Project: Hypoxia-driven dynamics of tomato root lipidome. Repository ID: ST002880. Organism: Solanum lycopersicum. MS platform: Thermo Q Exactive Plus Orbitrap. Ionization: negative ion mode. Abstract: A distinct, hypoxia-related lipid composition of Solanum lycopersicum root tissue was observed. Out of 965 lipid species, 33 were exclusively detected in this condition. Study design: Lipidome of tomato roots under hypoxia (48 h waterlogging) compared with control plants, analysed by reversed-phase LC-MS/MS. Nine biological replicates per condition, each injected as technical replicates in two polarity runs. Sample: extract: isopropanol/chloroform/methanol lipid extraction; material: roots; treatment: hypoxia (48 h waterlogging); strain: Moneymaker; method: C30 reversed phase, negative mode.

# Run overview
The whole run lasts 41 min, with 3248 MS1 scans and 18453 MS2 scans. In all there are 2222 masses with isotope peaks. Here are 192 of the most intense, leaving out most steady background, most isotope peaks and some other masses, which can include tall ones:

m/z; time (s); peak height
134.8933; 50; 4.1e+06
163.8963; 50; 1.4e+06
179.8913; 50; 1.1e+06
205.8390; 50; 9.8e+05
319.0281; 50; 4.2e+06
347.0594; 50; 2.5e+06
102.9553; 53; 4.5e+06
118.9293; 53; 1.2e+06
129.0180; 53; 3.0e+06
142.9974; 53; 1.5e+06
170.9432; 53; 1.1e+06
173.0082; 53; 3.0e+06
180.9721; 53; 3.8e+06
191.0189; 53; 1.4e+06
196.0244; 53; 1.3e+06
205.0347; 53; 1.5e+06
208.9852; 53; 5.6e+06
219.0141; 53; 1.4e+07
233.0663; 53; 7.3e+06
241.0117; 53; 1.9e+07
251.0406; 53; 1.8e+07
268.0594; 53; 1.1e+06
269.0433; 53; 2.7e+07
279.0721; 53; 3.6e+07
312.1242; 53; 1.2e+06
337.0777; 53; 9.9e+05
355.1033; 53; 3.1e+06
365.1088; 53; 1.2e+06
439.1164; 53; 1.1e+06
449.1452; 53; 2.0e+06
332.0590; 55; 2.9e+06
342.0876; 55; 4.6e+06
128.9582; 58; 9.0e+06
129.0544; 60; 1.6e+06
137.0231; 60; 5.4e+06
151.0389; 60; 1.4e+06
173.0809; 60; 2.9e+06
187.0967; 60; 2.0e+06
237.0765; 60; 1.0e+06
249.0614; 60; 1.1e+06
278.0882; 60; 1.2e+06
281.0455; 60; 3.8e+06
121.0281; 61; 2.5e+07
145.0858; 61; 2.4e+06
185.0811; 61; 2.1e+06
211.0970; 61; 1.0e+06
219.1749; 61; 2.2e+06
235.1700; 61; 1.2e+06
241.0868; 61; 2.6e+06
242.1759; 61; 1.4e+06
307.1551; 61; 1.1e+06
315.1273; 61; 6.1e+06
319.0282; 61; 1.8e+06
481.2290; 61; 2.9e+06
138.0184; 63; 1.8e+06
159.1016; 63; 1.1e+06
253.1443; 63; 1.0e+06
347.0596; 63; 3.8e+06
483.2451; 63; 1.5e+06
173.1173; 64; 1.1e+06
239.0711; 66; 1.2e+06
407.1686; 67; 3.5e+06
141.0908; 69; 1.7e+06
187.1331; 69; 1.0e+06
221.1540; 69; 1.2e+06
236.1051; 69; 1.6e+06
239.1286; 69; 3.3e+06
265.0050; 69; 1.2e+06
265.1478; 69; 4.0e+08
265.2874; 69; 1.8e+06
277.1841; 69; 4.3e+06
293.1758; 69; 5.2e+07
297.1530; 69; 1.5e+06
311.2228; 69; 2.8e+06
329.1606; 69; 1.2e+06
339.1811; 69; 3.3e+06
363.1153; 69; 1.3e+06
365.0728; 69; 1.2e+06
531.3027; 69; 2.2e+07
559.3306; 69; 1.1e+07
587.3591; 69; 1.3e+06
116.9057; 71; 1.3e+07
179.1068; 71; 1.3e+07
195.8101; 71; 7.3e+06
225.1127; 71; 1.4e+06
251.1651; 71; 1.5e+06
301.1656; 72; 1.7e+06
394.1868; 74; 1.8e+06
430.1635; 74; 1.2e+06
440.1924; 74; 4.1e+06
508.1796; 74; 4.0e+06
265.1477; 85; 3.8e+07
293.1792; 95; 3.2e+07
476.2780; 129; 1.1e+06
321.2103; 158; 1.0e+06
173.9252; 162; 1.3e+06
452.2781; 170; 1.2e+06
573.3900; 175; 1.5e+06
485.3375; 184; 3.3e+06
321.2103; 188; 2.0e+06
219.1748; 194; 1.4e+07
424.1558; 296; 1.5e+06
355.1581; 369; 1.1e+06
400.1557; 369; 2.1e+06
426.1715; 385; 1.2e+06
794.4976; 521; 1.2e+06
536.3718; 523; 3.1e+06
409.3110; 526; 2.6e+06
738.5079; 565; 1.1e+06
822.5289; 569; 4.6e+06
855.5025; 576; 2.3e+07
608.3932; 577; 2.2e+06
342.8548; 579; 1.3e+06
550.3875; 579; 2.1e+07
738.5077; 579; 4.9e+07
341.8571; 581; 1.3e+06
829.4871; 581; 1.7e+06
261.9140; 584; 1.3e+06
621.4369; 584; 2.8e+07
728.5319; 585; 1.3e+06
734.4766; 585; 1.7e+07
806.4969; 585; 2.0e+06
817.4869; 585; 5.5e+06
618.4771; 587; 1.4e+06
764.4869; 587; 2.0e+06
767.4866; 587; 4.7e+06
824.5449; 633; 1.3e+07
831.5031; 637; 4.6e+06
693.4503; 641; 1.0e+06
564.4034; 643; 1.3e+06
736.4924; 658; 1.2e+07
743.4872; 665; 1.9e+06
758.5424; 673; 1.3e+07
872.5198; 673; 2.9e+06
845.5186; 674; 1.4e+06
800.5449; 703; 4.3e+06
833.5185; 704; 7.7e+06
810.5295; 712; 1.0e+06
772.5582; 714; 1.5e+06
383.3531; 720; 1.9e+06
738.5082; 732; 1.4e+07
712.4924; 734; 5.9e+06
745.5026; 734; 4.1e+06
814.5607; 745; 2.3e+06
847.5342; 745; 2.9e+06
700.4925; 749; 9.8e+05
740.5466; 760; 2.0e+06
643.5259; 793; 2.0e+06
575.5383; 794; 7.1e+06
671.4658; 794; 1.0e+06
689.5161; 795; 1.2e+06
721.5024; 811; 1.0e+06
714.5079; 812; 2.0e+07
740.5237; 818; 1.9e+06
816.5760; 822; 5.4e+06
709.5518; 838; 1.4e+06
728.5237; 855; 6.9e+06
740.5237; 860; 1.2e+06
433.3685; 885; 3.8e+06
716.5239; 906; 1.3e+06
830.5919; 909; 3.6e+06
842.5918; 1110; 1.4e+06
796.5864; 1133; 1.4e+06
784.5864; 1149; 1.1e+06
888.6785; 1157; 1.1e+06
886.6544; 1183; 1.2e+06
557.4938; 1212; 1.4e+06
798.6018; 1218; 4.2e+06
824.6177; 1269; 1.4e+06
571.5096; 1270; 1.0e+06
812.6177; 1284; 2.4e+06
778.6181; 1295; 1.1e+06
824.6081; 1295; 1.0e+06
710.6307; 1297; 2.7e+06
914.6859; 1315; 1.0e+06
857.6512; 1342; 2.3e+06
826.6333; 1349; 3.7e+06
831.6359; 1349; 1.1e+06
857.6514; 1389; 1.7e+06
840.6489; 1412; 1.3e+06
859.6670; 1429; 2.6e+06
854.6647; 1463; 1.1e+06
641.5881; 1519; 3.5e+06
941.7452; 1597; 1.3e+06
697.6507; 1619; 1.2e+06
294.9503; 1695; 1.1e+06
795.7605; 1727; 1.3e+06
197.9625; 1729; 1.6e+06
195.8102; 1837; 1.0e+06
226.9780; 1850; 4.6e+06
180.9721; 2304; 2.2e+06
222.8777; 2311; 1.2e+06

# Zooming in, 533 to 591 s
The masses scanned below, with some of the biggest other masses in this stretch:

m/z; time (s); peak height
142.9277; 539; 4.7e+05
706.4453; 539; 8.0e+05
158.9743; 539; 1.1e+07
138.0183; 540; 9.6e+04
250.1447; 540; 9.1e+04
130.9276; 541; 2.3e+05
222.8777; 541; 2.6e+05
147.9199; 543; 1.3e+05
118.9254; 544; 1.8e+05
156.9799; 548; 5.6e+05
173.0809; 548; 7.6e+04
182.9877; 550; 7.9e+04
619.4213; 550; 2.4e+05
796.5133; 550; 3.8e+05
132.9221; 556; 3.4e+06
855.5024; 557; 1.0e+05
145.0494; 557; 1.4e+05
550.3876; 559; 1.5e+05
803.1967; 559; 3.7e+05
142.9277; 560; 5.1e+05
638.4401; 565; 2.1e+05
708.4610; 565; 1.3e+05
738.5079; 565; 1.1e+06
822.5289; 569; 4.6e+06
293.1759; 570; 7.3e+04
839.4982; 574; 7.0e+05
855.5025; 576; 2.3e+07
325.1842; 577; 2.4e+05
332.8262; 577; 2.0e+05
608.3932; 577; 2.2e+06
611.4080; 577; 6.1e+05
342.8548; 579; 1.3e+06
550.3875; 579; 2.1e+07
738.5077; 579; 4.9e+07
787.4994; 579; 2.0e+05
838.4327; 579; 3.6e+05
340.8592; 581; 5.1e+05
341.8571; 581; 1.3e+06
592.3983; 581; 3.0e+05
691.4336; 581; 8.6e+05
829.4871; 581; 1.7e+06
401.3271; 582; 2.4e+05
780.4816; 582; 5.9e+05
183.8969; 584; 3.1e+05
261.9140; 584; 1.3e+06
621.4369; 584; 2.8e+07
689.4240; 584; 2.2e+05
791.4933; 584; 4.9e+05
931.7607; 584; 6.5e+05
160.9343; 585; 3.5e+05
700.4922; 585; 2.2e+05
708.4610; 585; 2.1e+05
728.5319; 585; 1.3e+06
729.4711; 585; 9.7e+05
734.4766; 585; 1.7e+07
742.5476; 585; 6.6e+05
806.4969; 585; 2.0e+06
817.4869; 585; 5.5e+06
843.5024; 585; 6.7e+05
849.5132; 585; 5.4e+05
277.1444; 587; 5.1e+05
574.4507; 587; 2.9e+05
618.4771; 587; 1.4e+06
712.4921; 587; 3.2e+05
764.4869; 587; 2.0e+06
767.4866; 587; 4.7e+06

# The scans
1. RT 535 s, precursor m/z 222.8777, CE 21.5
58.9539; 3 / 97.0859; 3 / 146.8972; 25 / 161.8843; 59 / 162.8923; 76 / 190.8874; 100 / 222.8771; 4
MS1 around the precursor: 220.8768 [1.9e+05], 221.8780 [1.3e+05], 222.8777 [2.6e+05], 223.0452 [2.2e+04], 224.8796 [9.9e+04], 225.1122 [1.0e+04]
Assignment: Reads as inorganic or metal-containing ion. Confidence 0.80.

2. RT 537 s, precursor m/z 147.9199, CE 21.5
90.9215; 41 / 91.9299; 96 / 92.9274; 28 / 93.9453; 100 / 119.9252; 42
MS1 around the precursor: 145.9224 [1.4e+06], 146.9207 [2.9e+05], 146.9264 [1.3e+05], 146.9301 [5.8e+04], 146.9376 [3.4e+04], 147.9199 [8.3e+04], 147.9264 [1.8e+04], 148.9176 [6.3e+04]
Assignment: Reads as inorganic or metal-containing ion. Confidence 0.80.

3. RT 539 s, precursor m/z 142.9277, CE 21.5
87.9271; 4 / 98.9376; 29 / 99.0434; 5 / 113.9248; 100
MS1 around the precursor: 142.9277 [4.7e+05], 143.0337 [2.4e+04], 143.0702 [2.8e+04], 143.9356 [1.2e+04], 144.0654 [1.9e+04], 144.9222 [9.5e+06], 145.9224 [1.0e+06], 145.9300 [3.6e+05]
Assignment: Reads as inorganic or metal-containing ion. Confidence 0.65.

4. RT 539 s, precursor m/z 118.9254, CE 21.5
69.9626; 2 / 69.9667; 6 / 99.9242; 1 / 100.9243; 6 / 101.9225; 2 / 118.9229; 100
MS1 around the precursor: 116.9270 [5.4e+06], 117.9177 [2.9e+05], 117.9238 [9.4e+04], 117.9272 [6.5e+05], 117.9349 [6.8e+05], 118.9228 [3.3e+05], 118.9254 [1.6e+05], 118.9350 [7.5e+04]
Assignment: Reads as inorganic or metal-containing ion. Confidence 0.80.

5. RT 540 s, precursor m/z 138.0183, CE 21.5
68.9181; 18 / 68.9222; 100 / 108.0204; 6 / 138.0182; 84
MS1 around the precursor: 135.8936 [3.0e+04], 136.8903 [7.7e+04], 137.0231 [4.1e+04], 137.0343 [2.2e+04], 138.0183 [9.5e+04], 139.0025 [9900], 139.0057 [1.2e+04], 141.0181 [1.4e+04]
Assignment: Reads as inorganic or metal-containing ion. A better scan would help confirm this. Confidence 0.78.

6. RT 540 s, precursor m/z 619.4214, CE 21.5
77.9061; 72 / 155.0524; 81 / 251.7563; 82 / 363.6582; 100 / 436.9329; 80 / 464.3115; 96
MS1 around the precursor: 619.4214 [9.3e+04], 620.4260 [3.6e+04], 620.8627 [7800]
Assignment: Ion formula probably C36H59O8-. Much of the strong signal is not assigned to this ion.

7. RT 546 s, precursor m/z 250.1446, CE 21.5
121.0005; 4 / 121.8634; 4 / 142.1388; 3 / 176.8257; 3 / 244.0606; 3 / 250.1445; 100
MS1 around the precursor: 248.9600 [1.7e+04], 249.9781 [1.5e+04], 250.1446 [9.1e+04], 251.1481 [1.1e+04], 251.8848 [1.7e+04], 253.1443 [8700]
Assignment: Reads as inorganic or metal-containing ion. A better scan would help confirm this. Confidence 0.78.

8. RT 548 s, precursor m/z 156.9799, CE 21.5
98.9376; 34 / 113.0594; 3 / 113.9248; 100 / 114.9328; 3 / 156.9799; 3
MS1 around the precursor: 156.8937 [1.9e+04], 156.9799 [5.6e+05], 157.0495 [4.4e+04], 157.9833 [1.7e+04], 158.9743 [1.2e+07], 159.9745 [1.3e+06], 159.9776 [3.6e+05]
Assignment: Reads as inorganic or metal-containing ion. Confidence 0.80.

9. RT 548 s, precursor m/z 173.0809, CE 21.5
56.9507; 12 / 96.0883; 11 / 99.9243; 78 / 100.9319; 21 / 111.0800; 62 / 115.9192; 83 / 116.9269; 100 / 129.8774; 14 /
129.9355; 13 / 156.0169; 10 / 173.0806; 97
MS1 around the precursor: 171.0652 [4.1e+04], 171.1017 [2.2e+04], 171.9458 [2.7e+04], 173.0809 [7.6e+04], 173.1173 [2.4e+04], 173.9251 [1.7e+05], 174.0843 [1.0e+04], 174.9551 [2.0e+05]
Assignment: Reads as inorganic or metal-containing ion. Confidence 0.80.

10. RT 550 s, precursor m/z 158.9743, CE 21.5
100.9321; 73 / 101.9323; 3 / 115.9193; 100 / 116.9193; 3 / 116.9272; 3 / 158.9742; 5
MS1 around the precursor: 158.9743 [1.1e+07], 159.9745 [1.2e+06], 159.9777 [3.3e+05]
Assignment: Reads as inorganic or metal-containing ion. Confidence 0.80.

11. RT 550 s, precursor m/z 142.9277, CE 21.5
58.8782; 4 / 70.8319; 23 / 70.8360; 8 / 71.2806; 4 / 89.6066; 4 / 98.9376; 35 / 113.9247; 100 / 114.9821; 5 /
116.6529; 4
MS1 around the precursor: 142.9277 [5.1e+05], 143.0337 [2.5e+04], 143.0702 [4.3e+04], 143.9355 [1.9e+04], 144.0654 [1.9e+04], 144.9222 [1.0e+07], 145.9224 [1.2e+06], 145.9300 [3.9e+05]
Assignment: Reads as inorganic or metal-containing ion. A better scan would help confirm this. Confidence 0.78.

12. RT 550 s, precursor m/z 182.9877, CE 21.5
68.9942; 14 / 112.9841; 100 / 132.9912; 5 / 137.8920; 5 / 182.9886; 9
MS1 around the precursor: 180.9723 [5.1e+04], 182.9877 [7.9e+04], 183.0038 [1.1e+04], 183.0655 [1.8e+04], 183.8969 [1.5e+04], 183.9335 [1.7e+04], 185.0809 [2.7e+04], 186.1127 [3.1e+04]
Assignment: Reads as inorganic or metal-containing ion. A better scan would help confirm this. Confidence 0.78.

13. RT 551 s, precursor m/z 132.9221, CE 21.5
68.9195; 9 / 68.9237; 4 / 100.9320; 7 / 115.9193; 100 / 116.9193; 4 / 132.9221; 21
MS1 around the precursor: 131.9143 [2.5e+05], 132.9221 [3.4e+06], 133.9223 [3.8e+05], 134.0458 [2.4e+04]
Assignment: Reads as inorganic or metal-containing ion. Confidence 0.80.

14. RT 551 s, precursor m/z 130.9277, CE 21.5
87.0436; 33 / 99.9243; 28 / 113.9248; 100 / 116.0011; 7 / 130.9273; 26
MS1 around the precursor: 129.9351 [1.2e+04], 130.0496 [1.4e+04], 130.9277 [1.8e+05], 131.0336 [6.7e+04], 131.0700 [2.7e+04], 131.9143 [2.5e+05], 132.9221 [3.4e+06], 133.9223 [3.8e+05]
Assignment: Reads as inorganic or metal-containing ion. Confidence 0.80.

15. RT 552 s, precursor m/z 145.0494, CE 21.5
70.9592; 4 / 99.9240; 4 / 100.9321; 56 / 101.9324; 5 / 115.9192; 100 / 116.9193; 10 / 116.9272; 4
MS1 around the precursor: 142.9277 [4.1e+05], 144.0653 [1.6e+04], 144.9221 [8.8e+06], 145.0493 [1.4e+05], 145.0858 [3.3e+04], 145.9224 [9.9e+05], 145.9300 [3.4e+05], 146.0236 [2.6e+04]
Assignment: Reads as inorganic or metal-containing ion. Confidence 0.80. The spectrum may be mixed.

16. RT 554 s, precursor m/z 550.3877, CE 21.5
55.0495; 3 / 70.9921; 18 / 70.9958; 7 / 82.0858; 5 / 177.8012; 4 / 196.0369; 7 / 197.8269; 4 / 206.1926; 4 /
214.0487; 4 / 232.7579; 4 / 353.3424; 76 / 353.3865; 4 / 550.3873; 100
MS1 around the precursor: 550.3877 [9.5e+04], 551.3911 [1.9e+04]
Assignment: Fragments are those of a lysophosphatidylethanolamine. Mass fits LPE 23:0, C28H58NO7P, as [M-H]-.
Peak assignments: 196.0369: C5H11NO5P- | 214.0487: C5H13NO6P- | 353.3424: C23H45O2- | 550.3873: precursor

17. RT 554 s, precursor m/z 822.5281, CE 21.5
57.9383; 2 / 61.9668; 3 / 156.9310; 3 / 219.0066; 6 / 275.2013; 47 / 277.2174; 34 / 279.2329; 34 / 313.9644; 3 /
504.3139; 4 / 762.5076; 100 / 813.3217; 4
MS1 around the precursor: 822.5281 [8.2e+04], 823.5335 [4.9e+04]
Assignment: [M+HCOO]- of PC 36:6, C44H76NO8P (rule-based lipid annotation). Only the total of carbons and double bonds is known.
Peak assignments: 219.0066: C7H8O6P- | 275.2013: C18H27O2- | 277.2174: C18H29O2- | 279.2329: C18H31O2- | 762.5076: C43H73NO8P- loss of C2H4O2

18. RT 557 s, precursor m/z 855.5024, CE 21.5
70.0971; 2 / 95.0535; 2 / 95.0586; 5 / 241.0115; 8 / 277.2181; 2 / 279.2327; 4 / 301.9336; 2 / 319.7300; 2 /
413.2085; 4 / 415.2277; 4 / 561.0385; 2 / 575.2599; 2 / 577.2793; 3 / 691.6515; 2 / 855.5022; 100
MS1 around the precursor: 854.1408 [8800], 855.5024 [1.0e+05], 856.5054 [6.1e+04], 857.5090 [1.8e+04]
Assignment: Lipid: PI 18:2_18:3 (C45H77O13P, [M-H]-).
Peak assignments: 241.0115: C6H10O8P- | 279.2327: C18H31O2- | 413.2085: C21H34O6P- | 415.2277: C28H31O3- | 577.2793: C27H46O11P- | 855.5022: precursor

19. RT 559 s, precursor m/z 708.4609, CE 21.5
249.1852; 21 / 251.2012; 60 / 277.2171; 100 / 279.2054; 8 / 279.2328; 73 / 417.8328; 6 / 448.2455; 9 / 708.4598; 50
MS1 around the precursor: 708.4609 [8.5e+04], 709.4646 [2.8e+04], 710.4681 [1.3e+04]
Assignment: Ion C39H67NO8P-, likely [M-H]- of C39H68NO8P; structure open. Confidence 1.00.
Peak assignments: 249.1852: C16H25O2- | 251.2012: C16H27O2- | 277.2171: C18H29O2- | 279.2328: C18H31O2- | 448.2455: C21H39NO7P- | 708.4598: precursor

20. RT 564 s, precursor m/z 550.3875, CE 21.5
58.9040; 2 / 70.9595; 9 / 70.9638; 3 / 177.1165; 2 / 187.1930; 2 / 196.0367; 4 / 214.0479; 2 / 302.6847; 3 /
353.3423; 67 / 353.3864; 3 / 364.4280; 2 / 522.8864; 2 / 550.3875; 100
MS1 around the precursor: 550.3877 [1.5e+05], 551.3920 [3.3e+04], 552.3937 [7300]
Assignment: LPE 23:0, C28H58NO7P, [M-H]-; lysophosphatidylethanolamine by its class-specific fragments. Branching and the place of the chain on the backbone are not determined.
Peak assignments: 353.3423: C23H45O2- | 550.3875: precursor

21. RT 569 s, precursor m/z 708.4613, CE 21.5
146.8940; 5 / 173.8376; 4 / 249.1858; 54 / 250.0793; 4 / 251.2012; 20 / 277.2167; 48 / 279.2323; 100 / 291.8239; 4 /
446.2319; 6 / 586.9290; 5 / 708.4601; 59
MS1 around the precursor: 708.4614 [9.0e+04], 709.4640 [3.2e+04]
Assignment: Ion C39H67NO8P-, likely [M-H]- of C39H68NO8P; structure open. Confidence 1.00.
Peak assignments: 249.1858: C16H25O2- | 251.2012: C16H27O2- | 277.2167: C18H29O2- | 279.2323: C18H31O2- | 446.2319: C21H37NO7P- | 708.4601: precursor

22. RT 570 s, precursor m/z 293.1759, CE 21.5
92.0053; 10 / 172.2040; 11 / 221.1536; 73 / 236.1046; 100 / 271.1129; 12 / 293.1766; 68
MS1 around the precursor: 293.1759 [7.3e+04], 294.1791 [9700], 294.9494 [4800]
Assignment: Ion formula C17H25O4-; adduct and structure open. Confidence 0.93.
Peak assignments: 221.1536: C14H21O2- loss of C3H4O2 | 236.1046: C13H16O4-• | 293.1766: precursor

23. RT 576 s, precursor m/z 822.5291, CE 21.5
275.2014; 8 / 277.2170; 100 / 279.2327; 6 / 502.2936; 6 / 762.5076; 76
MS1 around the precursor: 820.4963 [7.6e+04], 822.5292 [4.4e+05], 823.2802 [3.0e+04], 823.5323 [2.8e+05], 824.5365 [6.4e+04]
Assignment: PC 18:3_18:3, C44H76NO8P, [M+HCOO]-; phosphatidylcholine by its class-specific fragments. Double-bond positions are not determined.
Peak assignments: 275.2014: C18H27O2- | 277.2170: C18H29O2- | 279.2327: C18H31O2- | 502.2936: C25H45NO7P- | 762.5076: C43H73NO8P- loss of C2H4O2

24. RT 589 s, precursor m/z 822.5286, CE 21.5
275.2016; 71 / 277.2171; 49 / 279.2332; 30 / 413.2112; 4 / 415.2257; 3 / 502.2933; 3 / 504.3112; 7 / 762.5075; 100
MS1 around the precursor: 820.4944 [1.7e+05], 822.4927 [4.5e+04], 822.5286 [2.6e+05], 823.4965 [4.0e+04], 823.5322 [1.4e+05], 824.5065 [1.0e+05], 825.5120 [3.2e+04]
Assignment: Lipid: PC 36:6 (C44H76NO8P, [M+HCOO]-). Only the total of carbons and double bonds is known.
Peak assignments: 275.2016: C18H27O2- | 277.2171: C18H29O2- | 279.2332: C18H31O2- | 762.5075: C43H73NO8P- loss of C2H4O2

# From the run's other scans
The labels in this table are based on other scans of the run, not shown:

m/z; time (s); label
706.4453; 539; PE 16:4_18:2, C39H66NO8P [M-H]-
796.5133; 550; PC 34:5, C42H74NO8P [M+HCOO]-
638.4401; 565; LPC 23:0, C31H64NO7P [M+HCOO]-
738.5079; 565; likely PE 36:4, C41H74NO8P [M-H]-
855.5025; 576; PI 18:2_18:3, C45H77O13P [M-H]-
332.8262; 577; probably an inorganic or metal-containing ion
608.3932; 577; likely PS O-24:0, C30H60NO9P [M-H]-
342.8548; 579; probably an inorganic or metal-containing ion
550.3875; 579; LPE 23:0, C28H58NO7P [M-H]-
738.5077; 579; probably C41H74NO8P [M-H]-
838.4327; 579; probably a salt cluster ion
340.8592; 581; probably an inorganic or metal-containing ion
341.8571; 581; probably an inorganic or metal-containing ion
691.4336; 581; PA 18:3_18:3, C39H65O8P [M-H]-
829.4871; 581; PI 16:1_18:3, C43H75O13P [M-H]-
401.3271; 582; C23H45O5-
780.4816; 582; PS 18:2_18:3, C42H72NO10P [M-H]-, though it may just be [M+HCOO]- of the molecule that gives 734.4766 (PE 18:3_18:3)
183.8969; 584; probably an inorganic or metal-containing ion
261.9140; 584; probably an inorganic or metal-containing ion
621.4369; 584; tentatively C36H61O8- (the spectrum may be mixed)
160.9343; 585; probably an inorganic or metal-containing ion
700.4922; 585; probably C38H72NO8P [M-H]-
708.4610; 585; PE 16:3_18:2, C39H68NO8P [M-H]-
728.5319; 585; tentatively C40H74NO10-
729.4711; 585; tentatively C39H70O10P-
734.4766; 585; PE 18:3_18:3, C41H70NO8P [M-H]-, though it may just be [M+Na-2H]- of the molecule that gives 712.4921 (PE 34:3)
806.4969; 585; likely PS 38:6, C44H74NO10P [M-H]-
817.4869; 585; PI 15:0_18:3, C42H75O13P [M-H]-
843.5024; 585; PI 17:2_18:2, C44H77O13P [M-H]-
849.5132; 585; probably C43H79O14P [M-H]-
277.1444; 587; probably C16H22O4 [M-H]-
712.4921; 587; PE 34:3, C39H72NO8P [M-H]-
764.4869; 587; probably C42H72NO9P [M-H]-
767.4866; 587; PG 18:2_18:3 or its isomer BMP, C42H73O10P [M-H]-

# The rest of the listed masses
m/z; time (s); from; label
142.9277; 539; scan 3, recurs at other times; probably an inorganic or metal-containing ion (perhaps background, or a peak's tail)
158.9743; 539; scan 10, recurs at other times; probably an inorganic or metal-containing ion (perhaps background, or a peak's tail)
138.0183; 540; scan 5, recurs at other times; probably an inorganic or metal-containing ion (perhaps background, or a peak's tail)
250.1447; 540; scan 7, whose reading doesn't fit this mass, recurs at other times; unlabelled (perhaps background, or a peak's tail)
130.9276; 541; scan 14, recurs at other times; probably an inorganic or metal-containing ion (perhaps background, or a peak's tail)
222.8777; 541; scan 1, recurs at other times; probably an inorganic or metal-containing ion (perhaps background, or a peak's tail)
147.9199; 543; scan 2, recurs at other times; probably an inorganic or metal-containing ion (perhaps background, or a peak's tail)
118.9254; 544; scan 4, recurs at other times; probably an inorganic or metal-containing ion (perhaps background, or a peak's tail)
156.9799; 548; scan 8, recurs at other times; probably an inorganic or metal-containing ion (perhaps background, or a peak's tail)
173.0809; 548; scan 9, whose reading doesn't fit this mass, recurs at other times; unlabelled (perhaps background, or a peak's tail)
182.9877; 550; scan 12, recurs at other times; probably an inorganic or metal-containing ion (perhaps background, or a peak's tail)
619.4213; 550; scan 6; tentatively C36H59O8- (the spectrum may be mixed)
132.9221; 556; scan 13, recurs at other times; probably an inorganic or metal-containing ion (perhaps background, or a peak's tail)
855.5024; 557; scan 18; PI 18:2_18:3, C45H77O13P [M-H]-
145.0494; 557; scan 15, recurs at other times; probably an inorganic or metal-containing ion (perhaps background, or a peak's tail)
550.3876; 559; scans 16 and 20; LPE 23:0, C28H58NO7P [M-H]-
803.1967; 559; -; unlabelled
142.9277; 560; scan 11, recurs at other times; probably an inorganic or metal-containing ion (perhaps background, or a peak's tail)
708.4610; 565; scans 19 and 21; probably C39H68NO8P [M-H]-
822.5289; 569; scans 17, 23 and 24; PC 36:6, C44H76NO8P [M+HCOO]-
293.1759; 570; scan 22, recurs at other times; C17H25O4- (perhaps background, or a peak's tail)
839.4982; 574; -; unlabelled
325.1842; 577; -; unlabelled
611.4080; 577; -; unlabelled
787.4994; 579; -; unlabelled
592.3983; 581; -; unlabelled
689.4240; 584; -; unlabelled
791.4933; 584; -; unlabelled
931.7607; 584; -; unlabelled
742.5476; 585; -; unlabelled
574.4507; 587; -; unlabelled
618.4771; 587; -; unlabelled